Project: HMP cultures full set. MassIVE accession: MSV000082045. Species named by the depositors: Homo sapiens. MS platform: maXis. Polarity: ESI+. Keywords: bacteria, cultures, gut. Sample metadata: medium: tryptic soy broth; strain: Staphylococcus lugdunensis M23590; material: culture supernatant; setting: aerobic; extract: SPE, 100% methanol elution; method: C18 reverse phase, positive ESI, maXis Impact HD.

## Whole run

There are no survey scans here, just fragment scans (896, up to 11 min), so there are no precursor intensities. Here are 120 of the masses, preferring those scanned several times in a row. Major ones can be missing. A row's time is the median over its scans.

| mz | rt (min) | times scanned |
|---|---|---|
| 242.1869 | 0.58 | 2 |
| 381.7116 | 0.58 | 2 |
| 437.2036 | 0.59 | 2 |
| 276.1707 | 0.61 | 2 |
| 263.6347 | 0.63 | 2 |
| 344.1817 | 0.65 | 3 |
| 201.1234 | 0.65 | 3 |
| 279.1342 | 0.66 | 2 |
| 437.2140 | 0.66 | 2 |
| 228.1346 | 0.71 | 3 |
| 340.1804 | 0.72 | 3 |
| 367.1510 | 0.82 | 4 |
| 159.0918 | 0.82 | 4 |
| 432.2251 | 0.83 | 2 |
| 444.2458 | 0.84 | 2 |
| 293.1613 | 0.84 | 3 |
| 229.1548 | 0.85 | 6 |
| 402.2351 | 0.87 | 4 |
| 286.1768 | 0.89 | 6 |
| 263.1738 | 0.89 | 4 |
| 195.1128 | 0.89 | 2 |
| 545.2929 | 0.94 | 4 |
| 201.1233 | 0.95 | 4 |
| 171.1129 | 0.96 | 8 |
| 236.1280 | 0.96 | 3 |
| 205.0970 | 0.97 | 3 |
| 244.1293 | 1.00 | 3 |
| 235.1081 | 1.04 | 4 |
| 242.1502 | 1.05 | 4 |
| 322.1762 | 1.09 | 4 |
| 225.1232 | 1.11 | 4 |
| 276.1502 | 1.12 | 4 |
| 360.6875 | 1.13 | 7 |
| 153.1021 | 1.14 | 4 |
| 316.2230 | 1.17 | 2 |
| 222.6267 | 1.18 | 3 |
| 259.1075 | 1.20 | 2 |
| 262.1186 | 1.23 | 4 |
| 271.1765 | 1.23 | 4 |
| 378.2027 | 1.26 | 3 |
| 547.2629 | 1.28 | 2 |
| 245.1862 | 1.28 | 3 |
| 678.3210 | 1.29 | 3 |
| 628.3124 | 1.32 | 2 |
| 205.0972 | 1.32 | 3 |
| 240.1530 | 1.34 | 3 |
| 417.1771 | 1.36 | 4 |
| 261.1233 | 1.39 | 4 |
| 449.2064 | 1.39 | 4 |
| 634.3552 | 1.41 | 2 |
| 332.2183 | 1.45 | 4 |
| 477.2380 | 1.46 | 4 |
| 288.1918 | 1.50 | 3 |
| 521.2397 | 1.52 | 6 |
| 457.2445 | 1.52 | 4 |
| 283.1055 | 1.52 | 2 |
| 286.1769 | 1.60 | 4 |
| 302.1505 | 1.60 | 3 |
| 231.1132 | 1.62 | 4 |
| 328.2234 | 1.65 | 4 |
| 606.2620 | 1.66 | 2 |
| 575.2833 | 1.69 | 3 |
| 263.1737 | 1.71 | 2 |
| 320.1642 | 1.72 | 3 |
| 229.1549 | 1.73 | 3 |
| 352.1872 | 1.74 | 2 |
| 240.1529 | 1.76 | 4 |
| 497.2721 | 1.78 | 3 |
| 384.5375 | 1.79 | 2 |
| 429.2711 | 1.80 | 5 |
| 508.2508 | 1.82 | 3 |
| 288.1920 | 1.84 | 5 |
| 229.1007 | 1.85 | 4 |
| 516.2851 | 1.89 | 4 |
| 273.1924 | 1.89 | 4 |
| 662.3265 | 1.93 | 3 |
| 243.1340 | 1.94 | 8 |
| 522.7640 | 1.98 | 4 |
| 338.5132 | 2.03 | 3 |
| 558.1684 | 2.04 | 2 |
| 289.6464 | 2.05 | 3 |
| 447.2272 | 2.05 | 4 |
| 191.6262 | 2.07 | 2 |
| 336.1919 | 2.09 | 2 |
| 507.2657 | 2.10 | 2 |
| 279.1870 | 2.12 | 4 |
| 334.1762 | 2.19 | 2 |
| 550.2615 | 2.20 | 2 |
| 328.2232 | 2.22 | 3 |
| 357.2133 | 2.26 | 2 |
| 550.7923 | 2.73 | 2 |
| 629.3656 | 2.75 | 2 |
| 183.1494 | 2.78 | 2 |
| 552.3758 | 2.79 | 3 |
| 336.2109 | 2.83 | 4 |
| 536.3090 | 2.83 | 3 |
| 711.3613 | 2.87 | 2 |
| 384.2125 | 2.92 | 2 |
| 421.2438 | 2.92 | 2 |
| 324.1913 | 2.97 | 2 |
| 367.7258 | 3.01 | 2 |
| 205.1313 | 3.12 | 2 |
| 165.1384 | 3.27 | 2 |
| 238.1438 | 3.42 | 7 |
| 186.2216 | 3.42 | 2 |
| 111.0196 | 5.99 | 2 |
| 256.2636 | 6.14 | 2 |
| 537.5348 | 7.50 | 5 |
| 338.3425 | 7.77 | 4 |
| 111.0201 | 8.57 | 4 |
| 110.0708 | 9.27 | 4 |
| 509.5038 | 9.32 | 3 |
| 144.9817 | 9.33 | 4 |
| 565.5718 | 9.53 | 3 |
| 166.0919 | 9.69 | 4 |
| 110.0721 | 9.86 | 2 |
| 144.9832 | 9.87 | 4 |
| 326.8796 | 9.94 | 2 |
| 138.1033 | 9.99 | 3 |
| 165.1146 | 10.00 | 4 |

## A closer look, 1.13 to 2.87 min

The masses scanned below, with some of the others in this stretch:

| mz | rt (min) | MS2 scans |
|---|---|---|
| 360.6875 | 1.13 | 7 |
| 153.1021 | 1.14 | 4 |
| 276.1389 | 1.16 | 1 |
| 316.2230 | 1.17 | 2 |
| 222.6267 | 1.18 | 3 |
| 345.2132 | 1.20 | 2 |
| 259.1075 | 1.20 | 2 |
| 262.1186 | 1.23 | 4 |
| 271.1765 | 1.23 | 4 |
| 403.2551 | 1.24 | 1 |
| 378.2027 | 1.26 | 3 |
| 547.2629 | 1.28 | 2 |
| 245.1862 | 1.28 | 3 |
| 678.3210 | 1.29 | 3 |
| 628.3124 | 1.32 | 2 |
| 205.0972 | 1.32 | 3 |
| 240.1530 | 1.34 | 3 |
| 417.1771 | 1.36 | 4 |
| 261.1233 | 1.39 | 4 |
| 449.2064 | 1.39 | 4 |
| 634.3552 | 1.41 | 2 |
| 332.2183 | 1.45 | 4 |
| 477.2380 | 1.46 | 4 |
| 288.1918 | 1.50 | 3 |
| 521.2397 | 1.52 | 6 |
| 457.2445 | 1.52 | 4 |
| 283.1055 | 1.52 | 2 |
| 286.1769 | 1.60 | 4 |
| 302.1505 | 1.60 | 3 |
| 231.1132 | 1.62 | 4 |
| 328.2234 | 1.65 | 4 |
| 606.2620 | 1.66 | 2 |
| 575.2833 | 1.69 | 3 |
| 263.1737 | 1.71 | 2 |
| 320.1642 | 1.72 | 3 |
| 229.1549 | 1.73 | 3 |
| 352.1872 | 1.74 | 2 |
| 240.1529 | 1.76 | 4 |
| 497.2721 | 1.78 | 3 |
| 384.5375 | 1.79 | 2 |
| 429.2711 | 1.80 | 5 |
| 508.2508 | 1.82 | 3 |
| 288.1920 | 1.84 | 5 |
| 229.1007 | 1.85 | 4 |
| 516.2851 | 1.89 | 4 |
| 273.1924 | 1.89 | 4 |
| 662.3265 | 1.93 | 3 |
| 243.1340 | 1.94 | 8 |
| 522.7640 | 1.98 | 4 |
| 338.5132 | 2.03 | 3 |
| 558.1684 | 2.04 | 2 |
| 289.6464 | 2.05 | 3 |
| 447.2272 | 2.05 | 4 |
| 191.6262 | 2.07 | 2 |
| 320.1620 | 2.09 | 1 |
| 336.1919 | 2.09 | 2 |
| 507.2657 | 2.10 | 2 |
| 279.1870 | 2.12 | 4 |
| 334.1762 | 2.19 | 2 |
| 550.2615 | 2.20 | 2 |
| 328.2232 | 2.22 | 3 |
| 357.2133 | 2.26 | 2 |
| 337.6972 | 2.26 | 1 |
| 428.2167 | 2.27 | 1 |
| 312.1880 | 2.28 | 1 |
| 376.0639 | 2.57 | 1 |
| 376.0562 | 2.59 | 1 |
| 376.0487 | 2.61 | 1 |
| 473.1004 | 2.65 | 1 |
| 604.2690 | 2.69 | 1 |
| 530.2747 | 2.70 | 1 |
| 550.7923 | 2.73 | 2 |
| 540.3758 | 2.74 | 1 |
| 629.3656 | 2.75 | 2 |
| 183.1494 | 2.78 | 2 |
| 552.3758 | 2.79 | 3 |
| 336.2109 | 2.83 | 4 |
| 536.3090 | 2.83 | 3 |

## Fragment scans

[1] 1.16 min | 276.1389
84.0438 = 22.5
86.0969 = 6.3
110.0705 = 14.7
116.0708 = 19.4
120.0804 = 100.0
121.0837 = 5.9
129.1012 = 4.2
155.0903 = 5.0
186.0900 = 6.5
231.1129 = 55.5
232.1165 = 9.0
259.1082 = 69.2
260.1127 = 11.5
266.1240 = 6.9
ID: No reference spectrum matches. No formula scored well. Fragments with one fitting formula: 116.0708 C5H10NO2+, 86.0969 C5H12N+, 84.0438 C4H6NO+. Possible markers: 84.0438 (glutamate or glutamine fragment).

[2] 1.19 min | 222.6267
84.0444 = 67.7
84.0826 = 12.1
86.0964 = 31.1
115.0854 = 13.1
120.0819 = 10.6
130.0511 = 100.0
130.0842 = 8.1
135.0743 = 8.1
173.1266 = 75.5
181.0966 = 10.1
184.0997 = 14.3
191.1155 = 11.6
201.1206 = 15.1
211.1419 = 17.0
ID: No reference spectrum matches. No formula scored well.

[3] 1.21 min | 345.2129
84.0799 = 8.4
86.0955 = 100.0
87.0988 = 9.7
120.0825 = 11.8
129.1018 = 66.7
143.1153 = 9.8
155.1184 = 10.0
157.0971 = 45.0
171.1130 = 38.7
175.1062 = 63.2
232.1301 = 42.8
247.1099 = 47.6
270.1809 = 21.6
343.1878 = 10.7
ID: Best ion formula, uncertain: C15H29N4O5+.
Annotated peaks: 84.0799 C5H10N+; 86.0955 C5H12N+; 129.1018 C6H13N2O+; 155.1184 C8H15N2O+; 157.0971 C7H13N2O2+; 171.1130 C8H15N2O2+; 175.1062 C7H15N2O3+; 270.1809 C13H24N3O3+ (C2H5NO2 lost)

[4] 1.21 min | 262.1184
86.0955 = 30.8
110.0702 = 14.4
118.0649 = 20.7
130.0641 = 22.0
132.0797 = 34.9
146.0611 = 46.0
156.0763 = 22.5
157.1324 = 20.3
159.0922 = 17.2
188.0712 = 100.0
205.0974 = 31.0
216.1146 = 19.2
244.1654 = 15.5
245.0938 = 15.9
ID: Tentatively Glycyl-tryptophan, NCC(=O)NC(Cc1c[nH]c2ccccc12)C(=O)O or a related isomer (C13H15N3O3, [M+H]+). Likely class: Carboxylic acids and derivatives.
Annotated peaks: 86.0955 C5H12N+; 110.0702 C5H8N3+; 118.0649 C8H8N+; 130.0641 C9H8N+; 132.0797 C9H10N+; 156.0763 C6H10N3O2+; 159.0922 C10H11N2+; 188.0712 C11H10NO2+ (C2H6N2O lost); 205.0974 C11H13N2O2+ (C2H3NO lost)

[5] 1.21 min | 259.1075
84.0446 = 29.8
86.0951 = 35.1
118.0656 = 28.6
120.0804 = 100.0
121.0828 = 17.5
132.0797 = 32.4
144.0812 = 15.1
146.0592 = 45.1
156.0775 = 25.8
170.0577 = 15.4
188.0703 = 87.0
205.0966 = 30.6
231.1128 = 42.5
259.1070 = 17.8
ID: Best ion formula, uncertain: C14H15N2O3+.
Annotated peaks: 84.0446 C4H6NO+; 118.0656 C8H8N+; 120.0804 C8H10N+; 132.0797 C9H10N+; 144.0812 C10H10N+; 146.0592 C9H8NO+; 188.0703 C11H10NO2+ (C3H5NO lost); 205.0966 C11H13N2O2+ (C3H2O lost); 231.1128 C13H15N2O2+ (CO lost); 259.1070 C14H15N2O3+ precursor

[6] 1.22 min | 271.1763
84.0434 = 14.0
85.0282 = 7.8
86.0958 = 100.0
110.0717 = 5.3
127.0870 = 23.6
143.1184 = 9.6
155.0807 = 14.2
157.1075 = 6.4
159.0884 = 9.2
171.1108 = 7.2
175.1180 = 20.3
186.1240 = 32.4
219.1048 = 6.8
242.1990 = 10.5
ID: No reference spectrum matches. Candidate ion formulas, none certain: C12H23N4O3+, score 0.29. Fragments with one fitting formula: 143.1184 C7H15N2O+, 127.0870 C6H11N2O+, 86.0958 C5H12N+. Possible markers: 86.0958 (leucine or isoleucine immonium).

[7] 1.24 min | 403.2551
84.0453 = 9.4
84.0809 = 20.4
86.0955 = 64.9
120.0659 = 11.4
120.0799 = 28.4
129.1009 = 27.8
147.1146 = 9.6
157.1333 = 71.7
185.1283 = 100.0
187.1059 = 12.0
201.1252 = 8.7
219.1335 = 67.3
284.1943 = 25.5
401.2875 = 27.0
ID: Ion C18H35N4O6+, likely [M+H]+ of C18H34N4O6; structure open. Likely class: Polypeptides.
Annotated peaks: 84.0453 C4H6NO+; 84.0809 C5H10N+; 86.0955 C5H12N+; 120.0659 C4H10NO3+; 120.0799 C8H10N+; 129.1009 C6H13N2O+; 157.1333 C8H17N2O+; 185.1283 C9H17N2O2+; 187.1059 C8H15N2O3+; 219.1335 C9H19N2O4+; 284.1943 C14H26N3O3+

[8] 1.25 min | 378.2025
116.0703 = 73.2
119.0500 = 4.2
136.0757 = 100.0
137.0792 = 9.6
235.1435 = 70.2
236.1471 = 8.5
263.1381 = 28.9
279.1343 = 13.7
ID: Likely Tyr-Val-Pro, CC(C)C(NC(=O)C(N)Cc1ccc(O)cc1)C(=O)N1CCCC1C(=O)O or a close isomer (C19H27N3O5, [M+H]+). Likely class: Carboxylic acids and derivatives.
Annotated peaks: 116.0703 C5H10NO2+; 119.0500 C8H7O+; 136.0757 C8H10NO+; 235.1435 C13H19N2O2+; 263.1381 C14H19N2O3+; 279.1343 C14H19N2O4+ (C5H9NO lost)

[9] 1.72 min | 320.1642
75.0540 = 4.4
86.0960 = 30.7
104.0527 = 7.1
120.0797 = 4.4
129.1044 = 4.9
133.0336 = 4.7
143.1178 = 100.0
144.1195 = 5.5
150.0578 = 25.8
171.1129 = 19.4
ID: Ion C13H26N3O4S+, likely [M+H]+ of C13H25N3O4S; structure open.
Annotated peaks: 75.0540 C2H7N2O+; 86.0960 C5H12N+; 104.0527 C4H10NS+; 120.0797 C8H10N+; 143.1178 C7H15N2O+; 150.0578 C5H12NO2S+; 171.1129 C8H15N2O2+
Possible structures for C13H25N3O4S [M+H]+ (probability): 0.17 Gly-Ile-Met, CCC(C)C(NC(=O)CN)C(=O)NC(CCSC)C(=O)O; 0.83 not listed

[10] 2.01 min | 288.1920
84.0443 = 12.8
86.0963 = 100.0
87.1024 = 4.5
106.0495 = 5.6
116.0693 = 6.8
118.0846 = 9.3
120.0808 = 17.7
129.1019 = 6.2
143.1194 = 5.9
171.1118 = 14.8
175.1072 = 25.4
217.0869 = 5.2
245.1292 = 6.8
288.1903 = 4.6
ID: Ion C13H26N3O4+, likely [M+H]+ of C13H25N3O4; structure open. Likely class: Polypeptides.
Annotated peaks: 84.0443 C4H6NO+; 86.0963 C5H12N+; 106.0495 C3H8NO3+; 116.0693 C5H10NO2+; 120.0808 C8H10N+; 129.1019 C6H13N2O+; 171.1118 C8H15N2O2+; 175.1072 C7H15N2O3+; 288.1903 C13H26N3O4+ precursor
Possible structures for C13H25N3O4 [M+H]+ (probability): 0.28 Leu-Gly-Val, CC(C)CC(N)C(=O)NCC(=O)NC(C(=O)O)C(C)C; 0.17 Ile-Gly-Val, CCC(C)C(N)C(=O)NCC(=O)NC(C(=O)O)C(C)C; 0.55 not listed

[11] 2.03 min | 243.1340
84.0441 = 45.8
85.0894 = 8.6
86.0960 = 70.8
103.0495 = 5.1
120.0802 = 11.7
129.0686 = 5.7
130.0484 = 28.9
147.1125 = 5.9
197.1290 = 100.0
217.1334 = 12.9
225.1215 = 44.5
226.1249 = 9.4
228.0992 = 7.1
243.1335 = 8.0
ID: Ion C11H19N2O4+, likely [M+H]+ of C11H18N2O4; structure open. Likely class: Carboxylic acids and derivatives.
Annotated peaks: 84.0441 C4H6NO+; 86.0960 C5H12N+; 103.0495 C3H7N2O2+; 120.0802 C8H10N+; 129.0686 C10H9+; 130.0484 C5H8NO3+; 147.1125 C6H15N2O2+ (C5H4O2 lost); 197.1290 C10H17N2O2+ (CH2O2 lost); 225.1215 C11H17N2O3+ (H2O lost); 243.1335 C11H19N2O4+ precursor
Possible structures for C11H18N2O4 [M+H]+ (probability): 0.38 CC(C)CC1NC(=O)C(CCC(=O)O)NC1=O; 0.06 Pyroglutamylleucine, CC(C)CC(NC(=O)C1CCC(=O)N1)C(=O)O; 0.06 3-(5-butan-2-yl-3,6-dioxopiperazin-2-yl)propanoic acid, CCC(C)C1NC(=O)C(CCC(=O)O)NC1=O; 0.50 not listed

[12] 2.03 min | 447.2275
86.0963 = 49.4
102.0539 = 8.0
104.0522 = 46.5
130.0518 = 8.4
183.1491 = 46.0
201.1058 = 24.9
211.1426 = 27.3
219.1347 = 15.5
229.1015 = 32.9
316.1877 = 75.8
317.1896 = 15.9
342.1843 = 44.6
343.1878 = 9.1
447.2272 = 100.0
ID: Ion C19H35N4O6S+, likely [M+H]+ of C19H34N4O6S; structure open.
Annotated peaks: 86.0963 C5H12N+; 102.0539 C4H8NO2+; 104.0522 C4H10NS+; 130.0518 C8H6N2+•; 183.1491 C10H19N2O+; 201.1058 C9H17N2OS+; 211.1426 C11H19N2O2+; 219.1347 C9H19N2O4+; 342.1843 C16H28N3O3S+; 447.2272 C19H35N4O6S+ precursor
Possible structures for C19H34N4O6S [M+H]+ (probability): 0.08 CSCCC(N)C(=O)N1CCCC1C(=O)NC(CC(C)C)C(=O)NC(CO)C(=O)O (in silico); 0.07 CCC(C)C(NC(=O)C1CCCN1C(=O)C(N)CCSC)C(=O)NC(CO)C(=O)O (in silico); 0.85 not listed

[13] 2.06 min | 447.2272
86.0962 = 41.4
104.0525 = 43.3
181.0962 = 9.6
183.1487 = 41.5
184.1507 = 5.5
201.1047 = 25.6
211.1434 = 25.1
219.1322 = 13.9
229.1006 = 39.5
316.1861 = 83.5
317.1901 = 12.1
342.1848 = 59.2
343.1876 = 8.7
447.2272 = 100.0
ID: Ion C19H35N4O6S+, likely [M+H]+ of C19H34N4O6S; structure open.
Annotated peaks: 86.0962 C5H12N+; 104.0525 C4H10NS+; 181.0962 C9H13N2O2+; 183.1487 C10H19N2O+; 201.1047 C9H17N2OS+; 211.1434 C11H19N2O2+; 219.1322 C9H19N2O4+; 316.1861 C14H26N3O5+; 342.1848 C16H28N3O3S+; 447.2272 C19H35N4O6S+ precursor
Possible structures for C19H34N4O6S [M+H]+ (probability): 0.08 CSCCC(N)C(=O)N1CCCC1C(=O)NC(CC(C)C)C(=O)NC(CO)C(=O)O (in silico); 0.07 CCC(C)C(NC(=O)C1CCCN1C(=O)C(N)CCSC)C(=O)NC(CO)C(=O)O (in silico); 0.85 not listed

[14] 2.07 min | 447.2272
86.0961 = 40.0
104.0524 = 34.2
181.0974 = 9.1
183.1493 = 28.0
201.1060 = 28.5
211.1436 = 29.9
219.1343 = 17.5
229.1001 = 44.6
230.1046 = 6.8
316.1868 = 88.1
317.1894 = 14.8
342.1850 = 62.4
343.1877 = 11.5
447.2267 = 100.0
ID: Ion C19H35N4O6S+, likely [M+H]+ of C19H34N4O6S; structure open.
Annotated peaks: 86.0961 C5H12N+; 104.0524 C4H10NS+; 181.0974 C9H13N2O2+; 183.1493 C10H19N2O+; 201.1060 C9H17N2OS+; 211.1436 C11H19N2O2+; 219.1343 C9H19N2O4+; 316.1868 C14H26N3O5+; 342.1850 C16H28N3O3S+; 447.2267 C19H35N4O6S+ precursor
Possible structures for C19H34N4O6S [M+H]+ (probability): 0.08 CSCCC(N)C(=O)N1CCCC1C(=O)NC(CC(C)C)C(=O)NC(CO)C(=O)O (in silico); 0.07 CCC(C)C(NC(=O)C1CCCN1C(=O)C(N)CCSC)C(=O)NC(CO)C(=O)O (in silico); 0.85 not listed

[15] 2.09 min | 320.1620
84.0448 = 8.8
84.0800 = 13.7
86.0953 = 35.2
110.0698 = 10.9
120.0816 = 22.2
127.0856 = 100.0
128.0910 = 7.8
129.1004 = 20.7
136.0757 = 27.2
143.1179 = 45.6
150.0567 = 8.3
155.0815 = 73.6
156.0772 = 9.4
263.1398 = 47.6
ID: Ion C16H22N3O4+, likely [M+H]+ of C16H21N3O4; structure open.
Annotated peaks: 84.0448 C4H6NO+; 84.0800 C5H10N+; 86.0953 C5H12N+; 110.0698 C5H8N3+; 120.0816 C8H10N+; 127.0856 C6H11N2O+; 136.0757 C8H10NO+; 143.1179 C7H15N2O+; 155.0815 C7H11N2O2+; 156.0772 C6H10N3O2+; 263.1398 C14H19N2O3+ (C2H3NO lost)
Possible structures for C16H21N3O4 [M+H]+ (probability): 0.09 Gly-Phe-Pro, NCC(=O)NC(Cc1ccccc1)C(=O)N1CCCC1C(=O)O; 0.09 Gly-Pro-Phe, NCC(=O)N1CCCC1C(=O)NC(Cc1ccccc1)C(=O)O; 0.82 not listed

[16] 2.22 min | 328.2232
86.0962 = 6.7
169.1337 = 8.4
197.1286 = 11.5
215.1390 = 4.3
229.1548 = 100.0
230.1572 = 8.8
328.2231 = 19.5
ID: Ion C16H30N3O4+, likely [M+H]+ of C16H29N3O4; structure open. Likely class: Carboxylic acids and derivatives.
Annotated peaks: 86.0962 C5H12N+; 169.1337 C9H17N2O+; 197.1286 C10H17N2O2+; 215.1390 C10H19N2O3+; 229.1548 C11H21N2O3+ (C5H9NO lost); 328.2231 C16H30N3O4+ precursor
Possible structures for C16H29N3O4 [M+H]+ (probability): 0.50 Diprotin B, CC(C)CC(NC(=O)C1CCCN1C(=O)C(N)C(C)C)C(=O)O; 0.31 CCC(C)C(NC(=O)C1CCCN1C(=O)C(N)C(C)C)C(=O)O; 0.19 not listed

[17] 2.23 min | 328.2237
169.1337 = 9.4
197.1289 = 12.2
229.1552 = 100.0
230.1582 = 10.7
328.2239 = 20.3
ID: Ion C16H30N3O4+, likely [M+H]+ of C16H29N3O4; structure open. Likely class: Carboxylic acids and derivatives.
Annotated peaks: 169.1337 C9H17N2O+; 197.1289 C10H17N2O2+; 229.1552 C11H21N2O3+ (C5H9NO lost); 328.2239 C16H30N3O4+ precursor
Possible structures for C16H29N3O4 [M+H]+ (probability): 0.50 Diprotin B, CC(C)CC(NC(=O)C1CCCN1C(=O)C(N)C(C)C)C(=O)O; 0.31 CCC(C)C(NC(=O)C1CCCN1C(=O)C(N)C(C)C)C(=O)O; 0.19 not listed

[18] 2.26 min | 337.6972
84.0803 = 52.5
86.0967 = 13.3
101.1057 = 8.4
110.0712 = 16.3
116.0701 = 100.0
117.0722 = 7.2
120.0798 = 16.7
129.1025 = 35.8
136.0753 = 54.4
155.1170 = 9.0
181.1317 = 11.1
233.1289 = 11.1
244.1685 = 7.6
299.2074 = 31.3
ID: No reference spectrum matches. No formula scored well. Fragments with one fitting formula: 129.1025 C6H13N2O+, 116.0701 C5H10NO2+, 86.0967 C5H12N+, 84.0803 C5H10N+. Possible markers: 84.0803 (lysine or pipecolate immonium).

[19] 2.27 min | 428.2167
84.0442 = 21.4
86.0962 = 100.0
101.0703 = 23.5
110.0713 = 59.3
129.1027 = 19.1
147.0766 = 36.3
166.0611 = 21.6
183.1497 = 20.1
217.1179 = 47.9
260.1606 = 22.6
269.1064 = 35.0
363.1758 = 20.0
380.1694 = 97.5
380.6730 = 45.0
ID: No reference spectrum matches. Candidate ion formulas, none certain: C23H30N3O5+, score 0.25. Fragments with one fitting formula: 129.1027 C6H13N2O+, 101.0703 C4H9N2O+, 86.0962 C5H12N+, 84.0442 C4H6NO+. Possible markers: 86.0962 (leucine or isoleucine immonium), 84.0442 (glutamate or glutamine fragment).

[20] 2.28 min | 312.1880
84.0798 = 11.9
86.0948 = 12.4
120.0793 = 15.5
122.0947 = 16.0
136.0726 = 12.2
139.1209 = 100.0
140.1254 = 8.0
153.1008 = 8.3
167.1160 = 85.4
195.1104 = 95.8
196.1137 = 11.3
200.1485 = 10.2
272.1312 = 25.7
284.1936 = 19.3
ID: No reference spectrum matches. No formula scored well. Mass differences fit CO to 284.1936. Fragments with one fitting formula: 84.0798 C5H10N+.

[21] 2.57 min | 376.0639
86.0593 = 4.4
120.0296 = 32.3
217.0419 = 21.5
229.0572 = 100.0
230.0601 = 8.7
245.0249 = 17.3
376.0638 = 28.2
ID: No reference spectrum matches. Candidate ion formulas, none certain: C13H18N3O6S2+, score 0.09.

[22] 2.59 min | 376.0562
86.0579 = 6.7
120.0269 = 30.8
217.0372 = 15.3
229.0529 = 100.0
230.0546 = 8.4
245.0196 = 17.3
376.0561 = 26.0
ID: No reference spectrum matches. No formula scored well.

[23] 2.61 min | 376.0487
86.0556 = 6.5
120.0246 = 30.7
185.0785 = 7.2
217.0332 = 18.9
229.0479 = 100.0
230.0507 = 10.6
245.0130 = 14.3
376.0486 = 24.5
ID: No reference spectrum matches. No formula scored well.

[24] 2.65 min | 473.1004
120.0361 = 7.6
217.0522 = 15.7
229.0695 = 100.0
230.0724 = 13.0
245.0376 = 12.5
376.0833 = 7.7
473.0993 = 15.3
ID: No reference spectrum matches. Candidate ion formulas, none certain: C22H21N2O8S+, score 0.11.

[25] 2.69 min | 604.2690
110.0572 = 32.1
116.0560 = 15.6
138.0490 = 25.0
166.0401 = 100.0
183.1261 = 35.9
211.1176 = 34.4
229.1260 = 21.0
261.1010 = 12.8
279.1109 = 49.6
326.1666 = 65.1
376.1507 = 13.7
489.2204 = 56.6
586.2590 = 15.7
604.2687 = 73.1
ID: Level 4: C28H35F2N7O6 | [M+H]+.
Annotated peaks: 110.0572 C4H6N4+•; 586.2590 C28H34F2N7O5+ (H2O lost); 604.2687 C28H36F2N7O6+ precursor

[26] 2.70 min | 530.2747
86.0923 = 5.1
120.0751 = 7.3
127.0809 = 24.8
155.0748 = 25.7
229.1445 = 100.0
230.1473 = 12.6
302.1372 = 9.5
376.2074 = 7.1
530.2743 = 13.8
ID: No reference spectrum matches. No formula scored well.

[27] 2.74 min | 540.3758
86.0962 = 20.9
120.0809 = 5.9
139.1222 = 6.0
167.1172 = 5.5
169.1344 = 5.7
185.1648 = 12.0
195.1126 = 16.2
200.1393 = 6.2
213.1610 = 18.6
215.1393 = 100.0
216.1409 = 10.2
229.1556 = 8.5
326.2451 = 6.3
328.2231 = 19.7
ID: Ion C27H50N5O6+, likely [M+H]+ of C27H49N5O6; structure open.
Annotated peaks: 86.0962 C5H12N+; 120.0809 C8H10N+; 139.1222 C8H15N2+; 167.1172 C9H15N2O+; 185.1648 C10H21N2O+; 195.1126 C10H15N2O2+; 200.1393 C9H18N3O2+; 215.1393 C10H19N2O3+; 229.1556 C11H21N2O3+; 328.2231 C16H30N3O4+

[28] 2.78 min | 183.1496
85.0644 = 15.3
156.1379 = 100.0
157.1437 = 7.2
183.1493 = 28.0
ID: Ion C10H19N2O+, likely [M+H]+ of C10H18N2O; structure open.
Annotated peaks: 85.0644 C5H9O+ (C5H10N2 lost); 156.1379 C9H18NO+ (HCN lost); 183.1493 C10H19N2O+ precursor

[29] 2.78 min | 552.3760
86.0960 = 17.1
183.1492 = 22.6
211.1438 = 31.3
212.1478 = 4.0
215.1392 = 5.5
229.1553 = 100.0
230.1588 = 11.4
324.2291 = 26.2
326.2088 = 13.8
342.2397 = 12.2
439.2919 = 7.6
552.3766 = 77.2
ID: Ion C28H50N5O6+, likely [M+H]+ of C28H49N5O6; structure open. Likely class: Carboxylic acids and derivatives.
Annotated peaks: 86.0960 C5H12N+; 183.1492 C10H19N2O+; 211.1438 C11H19N2O2+; 215.1392 C10H19N2O3+; 229.1553 C11H21N2O3+; 552.3766 C28H50N5O6+ precursor
Possible structures for C28H49N5O6 [M+H]+ (probability): 0.33 CC(C)CC(N)C(=O)N1CCCC1C(=O)NC(CC(C)C)C(=O)N1CCCC1C(=O)NC(CC(C)C)C(=O)O; 0.10 CCC(C)C(N)C(=O)N1CCCC1C(=O)NC(C(=O)N1CCCC1C(=O)NC(C(=O)O)C(C)CC)C(C)CC (in silico); 0.57 not listed

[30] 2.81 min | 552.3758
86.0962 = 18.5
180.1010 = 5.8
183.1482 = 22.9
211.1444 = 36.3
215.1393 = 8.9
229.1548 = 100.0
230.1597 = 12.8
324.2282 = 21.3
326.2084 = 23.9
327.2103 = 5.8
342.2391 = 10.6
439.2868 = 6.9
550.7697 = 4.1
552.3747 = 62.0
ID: Ion C28H50N5O6+, likely [M+H]+ of C28H49N5O6; structure open.
Annotated peaks: 86.0962 C5H12N+; 180.1010 C10H14NO2+; 183.1482 C10H19N2O+; 211.1444 C11H19N2O2+; 215.1393 C10H19N2O3+; 229.1548 C11H21N2O3+; 324.2282 C17H30N3O3+; 439.2868 C22H39N4O5+; 552.3747 C28H50N5O6+ precursor
Possible structures for C28H49N5O6 [M+H]+ (probability): 0.33 CC(C)CC(N)C(=O)N1CCCC1C(=O)NC(CC(C)C)C(=O)N1CCCC1C(=O)NC(CC(C)C)C(=O)O; 0.10 CCC(C)C(N)C(=O)N1CCCC1C(=O)NC(C(=O)N1CCCC1C(=O)NC(C(=O)O)C(C)CC)C(C)CC (in silico); 0.57 not listed

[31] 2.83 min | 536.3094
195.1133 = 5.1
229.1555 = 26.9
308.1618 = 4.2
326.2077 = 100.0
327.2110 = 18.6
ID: Ion C26H42N5O7+, likely [M+H]+ of C26H41N5O7; structure open. Likely class: Polypeptides.
Annotated peaks: 195.1133 C10H15N2O2+; 229.1555 C11H21N2O3+; 326.2077 C16H28N3O4+
Possible structures for C26H41N5O7 [M+H]+ (probability): 0.10 CCC(C)C(NC(=O)C1CCCN1C(=O)C1CCCN1C(=O)C(NC(=O)C1CCC(=O)N1)C(C)C)C(=O)O (in silico); 0.06 CC(C)CC(NC(=O)C1CCCN1C(=O)C1CCCN1C(=O)C(NC(=O)C1CCC(=O)N1)C(C)C)C(=O)O (in silico); 0.84 not listed

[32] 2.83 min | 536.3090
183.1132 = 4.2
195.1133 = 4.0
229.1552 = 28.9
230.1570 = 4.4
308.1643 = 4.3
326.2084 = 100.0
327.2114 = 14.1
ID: Ion C26H42N5O7+, likely [M+H]+ of C26H41N5O7; structure open. Likely class: Polypeptides.
Annotated peaks: 183.1132 C9H15N2O2+; 195.1133 C10H15N2O2+; 229.1552 C11H21N2O3+
Possible structures for C26H41N5O7 [M+H]+ (probability): 0.10 CCC(C)C(NC(=O)C1CCCN1C(=O)C1CCCN1C(=O)C(NC(=O)C1CCC(=O)N1)C(C)C)C(=O)O (in silico); 0.06 CC(C)CC(NC(=O)C1CCCN1C(=O)C1CCCN1C(=O)C(NC(=O)C1CCC(=O)N1)C(C)C)C(=O)O (in silico); 0.84 not listed

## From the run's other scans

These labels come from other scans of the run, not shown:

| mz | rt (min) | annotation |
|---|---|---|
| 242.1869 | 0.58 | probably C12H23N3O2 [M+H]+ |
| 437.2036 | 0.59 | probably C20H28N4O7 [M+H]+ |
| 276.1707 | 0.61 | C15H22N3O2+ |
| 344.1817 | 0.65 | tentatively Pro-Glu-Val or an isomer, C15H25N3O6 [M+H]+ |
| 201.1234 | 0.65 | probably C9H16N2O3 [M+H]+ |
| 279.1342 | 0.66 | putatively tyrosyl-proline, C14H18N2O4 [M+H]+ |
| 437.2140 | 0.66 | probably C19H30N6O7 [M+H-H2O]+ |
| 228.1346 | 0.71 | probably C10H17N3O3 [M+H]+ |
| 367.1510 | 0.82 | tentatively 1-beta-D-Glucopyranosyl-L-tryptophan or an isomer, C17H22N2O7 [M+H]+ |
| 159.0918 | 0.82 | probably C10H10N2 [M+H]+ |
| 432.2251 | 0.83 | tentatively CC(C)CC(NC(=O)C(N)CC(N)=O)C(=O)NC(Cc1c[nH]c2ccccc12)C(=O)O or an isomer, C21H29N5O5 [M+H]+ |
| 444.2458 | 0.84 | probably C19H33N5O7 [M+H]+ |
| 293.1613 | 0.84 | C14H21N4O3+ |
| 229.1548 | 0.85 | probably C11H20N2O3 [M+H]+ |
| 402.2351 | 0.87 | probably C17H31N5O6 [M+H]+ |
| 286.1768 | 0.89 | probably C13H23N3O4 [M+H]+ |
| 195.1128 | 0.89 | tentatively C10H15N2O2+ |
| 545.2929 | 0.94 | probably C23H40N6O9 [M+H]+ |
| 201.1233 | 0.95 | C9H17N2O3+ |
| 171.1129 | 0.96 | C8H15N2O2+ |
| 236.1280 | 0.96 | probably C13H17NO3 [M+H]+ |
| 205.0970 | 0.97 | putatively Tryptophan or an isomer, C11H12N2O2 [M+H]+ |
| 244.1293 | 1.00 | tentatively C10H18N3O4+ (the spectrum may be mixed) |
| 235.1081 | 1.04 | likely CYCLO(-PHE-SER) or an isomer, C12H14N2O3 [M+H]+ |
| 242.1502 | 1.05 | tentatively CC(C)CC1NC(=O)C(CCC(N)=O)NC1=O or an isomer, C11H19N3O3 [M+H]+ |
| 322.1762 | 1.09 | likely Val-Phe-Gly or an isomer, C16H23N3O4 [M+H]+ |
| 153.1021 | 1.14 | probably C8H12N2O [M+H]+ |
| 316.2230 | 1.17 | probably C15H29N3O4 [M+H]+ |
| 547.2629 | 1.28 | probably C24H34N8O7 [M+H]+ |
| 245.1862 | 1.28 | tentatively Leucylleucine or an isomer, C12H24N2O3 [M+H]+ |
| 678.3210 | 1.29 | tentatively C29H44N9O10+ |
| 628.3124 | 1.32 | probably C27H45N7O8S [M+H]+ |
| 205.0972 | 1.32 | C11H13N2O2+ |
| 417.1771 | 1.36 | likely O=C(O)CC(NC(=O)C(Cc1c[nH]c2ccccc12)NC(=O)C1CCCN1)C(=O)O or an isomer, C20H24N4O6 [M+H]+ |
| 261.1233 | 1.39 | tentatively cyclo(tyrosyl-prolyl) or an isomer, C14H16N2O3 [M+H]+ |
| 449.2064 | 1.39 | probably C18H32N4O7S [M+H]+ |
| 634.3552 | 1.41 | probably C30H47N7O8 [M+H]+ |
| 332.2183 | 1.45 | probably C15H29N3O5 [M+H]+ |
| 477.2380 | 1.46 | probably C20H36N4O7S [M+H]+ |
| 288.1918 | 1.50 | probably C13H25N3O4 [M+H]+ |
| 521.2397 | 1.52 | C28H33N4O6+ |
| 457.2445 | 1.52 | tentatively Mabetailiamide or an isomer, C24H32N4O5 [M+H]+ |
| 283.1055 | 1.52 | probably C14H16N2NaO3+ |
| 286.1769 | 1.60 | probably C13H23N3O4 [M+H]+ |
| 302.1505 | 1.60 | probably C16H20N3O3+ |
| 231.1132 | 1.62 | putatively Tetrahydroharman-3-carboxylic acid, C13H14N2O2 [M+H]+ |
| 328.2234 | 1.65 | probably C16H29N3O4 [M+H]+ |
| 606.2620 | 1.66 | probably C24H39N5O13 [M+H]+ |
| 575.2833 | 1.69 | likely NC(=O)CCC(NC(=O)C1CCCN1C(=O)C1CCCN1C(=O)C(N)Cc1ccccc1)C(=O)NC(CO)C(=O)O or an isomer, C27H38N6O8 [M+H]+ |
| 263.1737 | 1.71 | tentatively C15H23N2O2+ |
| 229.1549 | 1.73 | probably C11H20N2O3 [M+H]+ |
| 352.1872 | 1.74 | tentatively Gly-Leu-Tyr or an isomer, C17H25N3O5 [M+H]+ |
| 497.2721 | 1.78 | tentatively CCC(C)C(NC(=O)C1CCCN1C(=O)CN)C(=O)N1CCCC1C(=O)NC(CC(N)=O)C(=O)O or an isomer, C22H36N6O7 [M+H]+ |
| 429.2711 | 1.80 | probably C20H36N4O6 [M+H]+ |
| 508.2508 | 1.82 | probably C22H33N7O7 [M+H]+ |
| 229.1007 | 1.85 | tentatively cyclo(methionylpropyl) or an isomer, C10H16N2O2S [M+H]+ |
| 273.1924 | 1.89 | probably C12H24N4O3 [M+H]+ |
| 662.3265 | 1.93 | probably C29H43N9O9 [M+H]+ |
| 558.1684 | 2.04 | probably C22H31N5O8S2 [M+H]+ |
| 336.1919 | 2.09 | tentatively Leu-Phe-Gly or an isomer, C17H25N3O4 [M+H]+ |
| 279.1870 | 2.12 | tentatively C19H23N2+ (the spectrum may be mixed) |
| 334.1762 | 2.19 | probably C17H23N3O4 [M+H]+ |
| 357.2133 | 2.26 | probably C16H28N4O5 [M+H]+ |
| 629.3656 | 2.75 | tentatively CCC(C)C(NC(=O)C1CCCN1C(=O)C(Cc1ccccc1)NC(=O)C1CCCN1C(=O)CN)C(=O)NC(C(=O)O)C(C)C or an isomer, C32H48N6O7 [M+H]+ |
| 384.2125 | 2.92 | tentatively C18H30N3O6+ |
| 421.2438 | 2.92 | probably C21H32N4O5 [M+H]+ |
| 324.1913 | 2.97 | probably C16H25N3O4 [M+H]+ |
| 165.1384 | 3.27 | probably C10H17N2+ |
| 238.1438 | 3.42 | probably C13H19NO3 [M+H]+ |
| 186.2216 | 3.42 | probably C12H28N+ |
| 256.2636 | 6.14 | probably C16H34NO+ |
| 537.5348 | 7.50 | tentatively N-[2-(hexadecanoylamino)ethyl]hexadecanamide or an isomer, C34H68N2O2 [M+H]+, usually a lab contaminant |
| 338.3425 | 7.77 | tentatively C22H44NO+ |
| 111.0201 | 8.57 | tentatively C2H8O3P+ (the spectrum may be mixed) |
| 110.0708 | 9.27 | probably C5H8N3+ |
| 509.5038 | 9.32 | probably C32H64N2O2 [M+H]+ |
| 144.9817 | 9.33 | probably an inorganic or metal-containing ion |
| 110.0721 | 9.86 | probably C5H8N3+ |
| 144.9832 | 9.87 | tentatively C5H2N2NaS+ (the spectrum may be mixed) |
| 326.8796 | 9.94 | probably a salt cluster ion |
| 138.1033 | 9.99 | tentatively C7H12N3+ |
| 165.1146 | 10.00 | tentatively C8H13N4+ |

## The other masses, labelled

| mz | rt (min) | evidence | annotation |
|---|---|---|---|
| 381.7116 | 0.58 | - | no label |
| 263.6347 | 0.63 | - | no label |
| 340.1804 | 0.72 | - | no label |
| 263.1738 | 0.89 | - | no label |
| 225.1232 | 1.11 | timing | probably [M+H-NH3]+ of the molecule that gives 242.1502 (tentatively CC(C)CC1NC(=O)C(CCC(N)=O)NC1=O or an isomer) |
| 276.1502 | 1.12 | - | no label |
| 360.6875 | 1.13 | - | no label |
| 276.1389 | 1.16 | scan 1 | no label |
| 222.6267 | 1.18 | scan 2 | no label |
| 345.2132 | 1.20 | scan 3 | tentatively C15H29N4O5+ |
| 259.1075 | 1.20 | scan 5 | tentatively C14H15N2O3+ |
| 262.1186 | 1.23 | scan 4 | tentatively Glycyl-tryptophan or an isomer, C13H15N3O3 [M+H]+ |
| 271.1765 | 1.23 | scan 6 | no label |
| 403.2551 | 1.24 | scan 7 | probably C18H34N4O6 [M+H]+ |
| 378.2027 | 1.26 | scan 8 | likely Tyr-Val-Pro or an isomer, C19H27N3O5 [M+H]+ |
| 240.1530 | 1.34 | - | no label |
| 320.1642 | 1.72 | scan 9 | probably C13H25N3O4S [M+H]+ |
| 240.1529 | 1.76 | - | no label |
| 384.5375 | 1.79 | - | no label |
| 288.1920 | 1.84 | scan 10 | probably C13H25N3O4 [M+H]+ |
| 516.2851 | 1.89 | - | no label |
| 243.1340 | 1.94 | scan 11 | probably C11H18N2O4 [M+H]+ |
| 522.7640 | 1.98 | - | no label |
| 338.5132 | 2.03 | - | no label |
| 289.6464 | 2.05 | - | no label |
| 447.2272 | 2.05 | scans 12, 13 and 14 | probably C19H34N4O6S [M+H]+ |
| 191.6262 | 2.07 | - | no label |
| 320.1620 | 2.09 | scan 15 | probably C16H21N3O4 [M+H]+ |
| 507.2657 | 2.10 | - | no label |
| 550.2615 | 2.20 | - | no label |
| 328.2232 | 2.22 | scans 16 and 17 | probably C16H29N3O4 [M+H]+ |
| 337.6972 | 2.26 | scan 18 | no label |
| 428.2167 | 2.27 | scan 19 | no label |
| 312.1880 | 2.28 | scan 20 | no label |
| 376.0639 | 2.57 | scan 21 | no label |
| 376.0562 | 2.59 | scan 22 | no label |
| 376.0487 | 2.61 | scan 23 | no label |
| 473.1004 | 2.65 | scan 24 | no label |
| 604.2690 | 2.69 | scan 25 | probably C28H35F2N7O6 [M+H]+ |
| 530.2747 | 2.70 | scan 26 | no label |
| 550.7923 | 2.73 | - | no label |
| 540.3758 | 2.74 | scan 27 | probably C27H49N5O6 [M+H]+ |
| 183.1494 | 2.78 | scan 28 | probably C10H18N2O [M+H]+ |
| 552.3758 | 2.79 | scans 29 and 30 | probably C28H49N5O6 [M+H]+ |
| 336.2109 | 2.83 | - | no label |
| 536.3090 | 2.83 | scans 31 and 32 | probably C26H41N5O7 [M+H]+ |
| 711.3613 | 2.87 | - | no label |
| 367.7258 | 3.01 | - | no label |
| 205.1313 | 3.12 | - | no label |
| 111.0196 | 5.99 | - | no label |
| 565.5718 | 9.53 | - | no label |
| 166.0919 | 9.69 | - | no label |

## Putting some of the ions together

- At 1.05 min, 2 masses probably come from one molecule, tentatively CC(C)CC1NC(=O)C(CCC(N)=O)NC1=O or an isomer (C11H19N3O3): 242.1502 [M+H]+ and 225.1232 [M+H-NH3]+.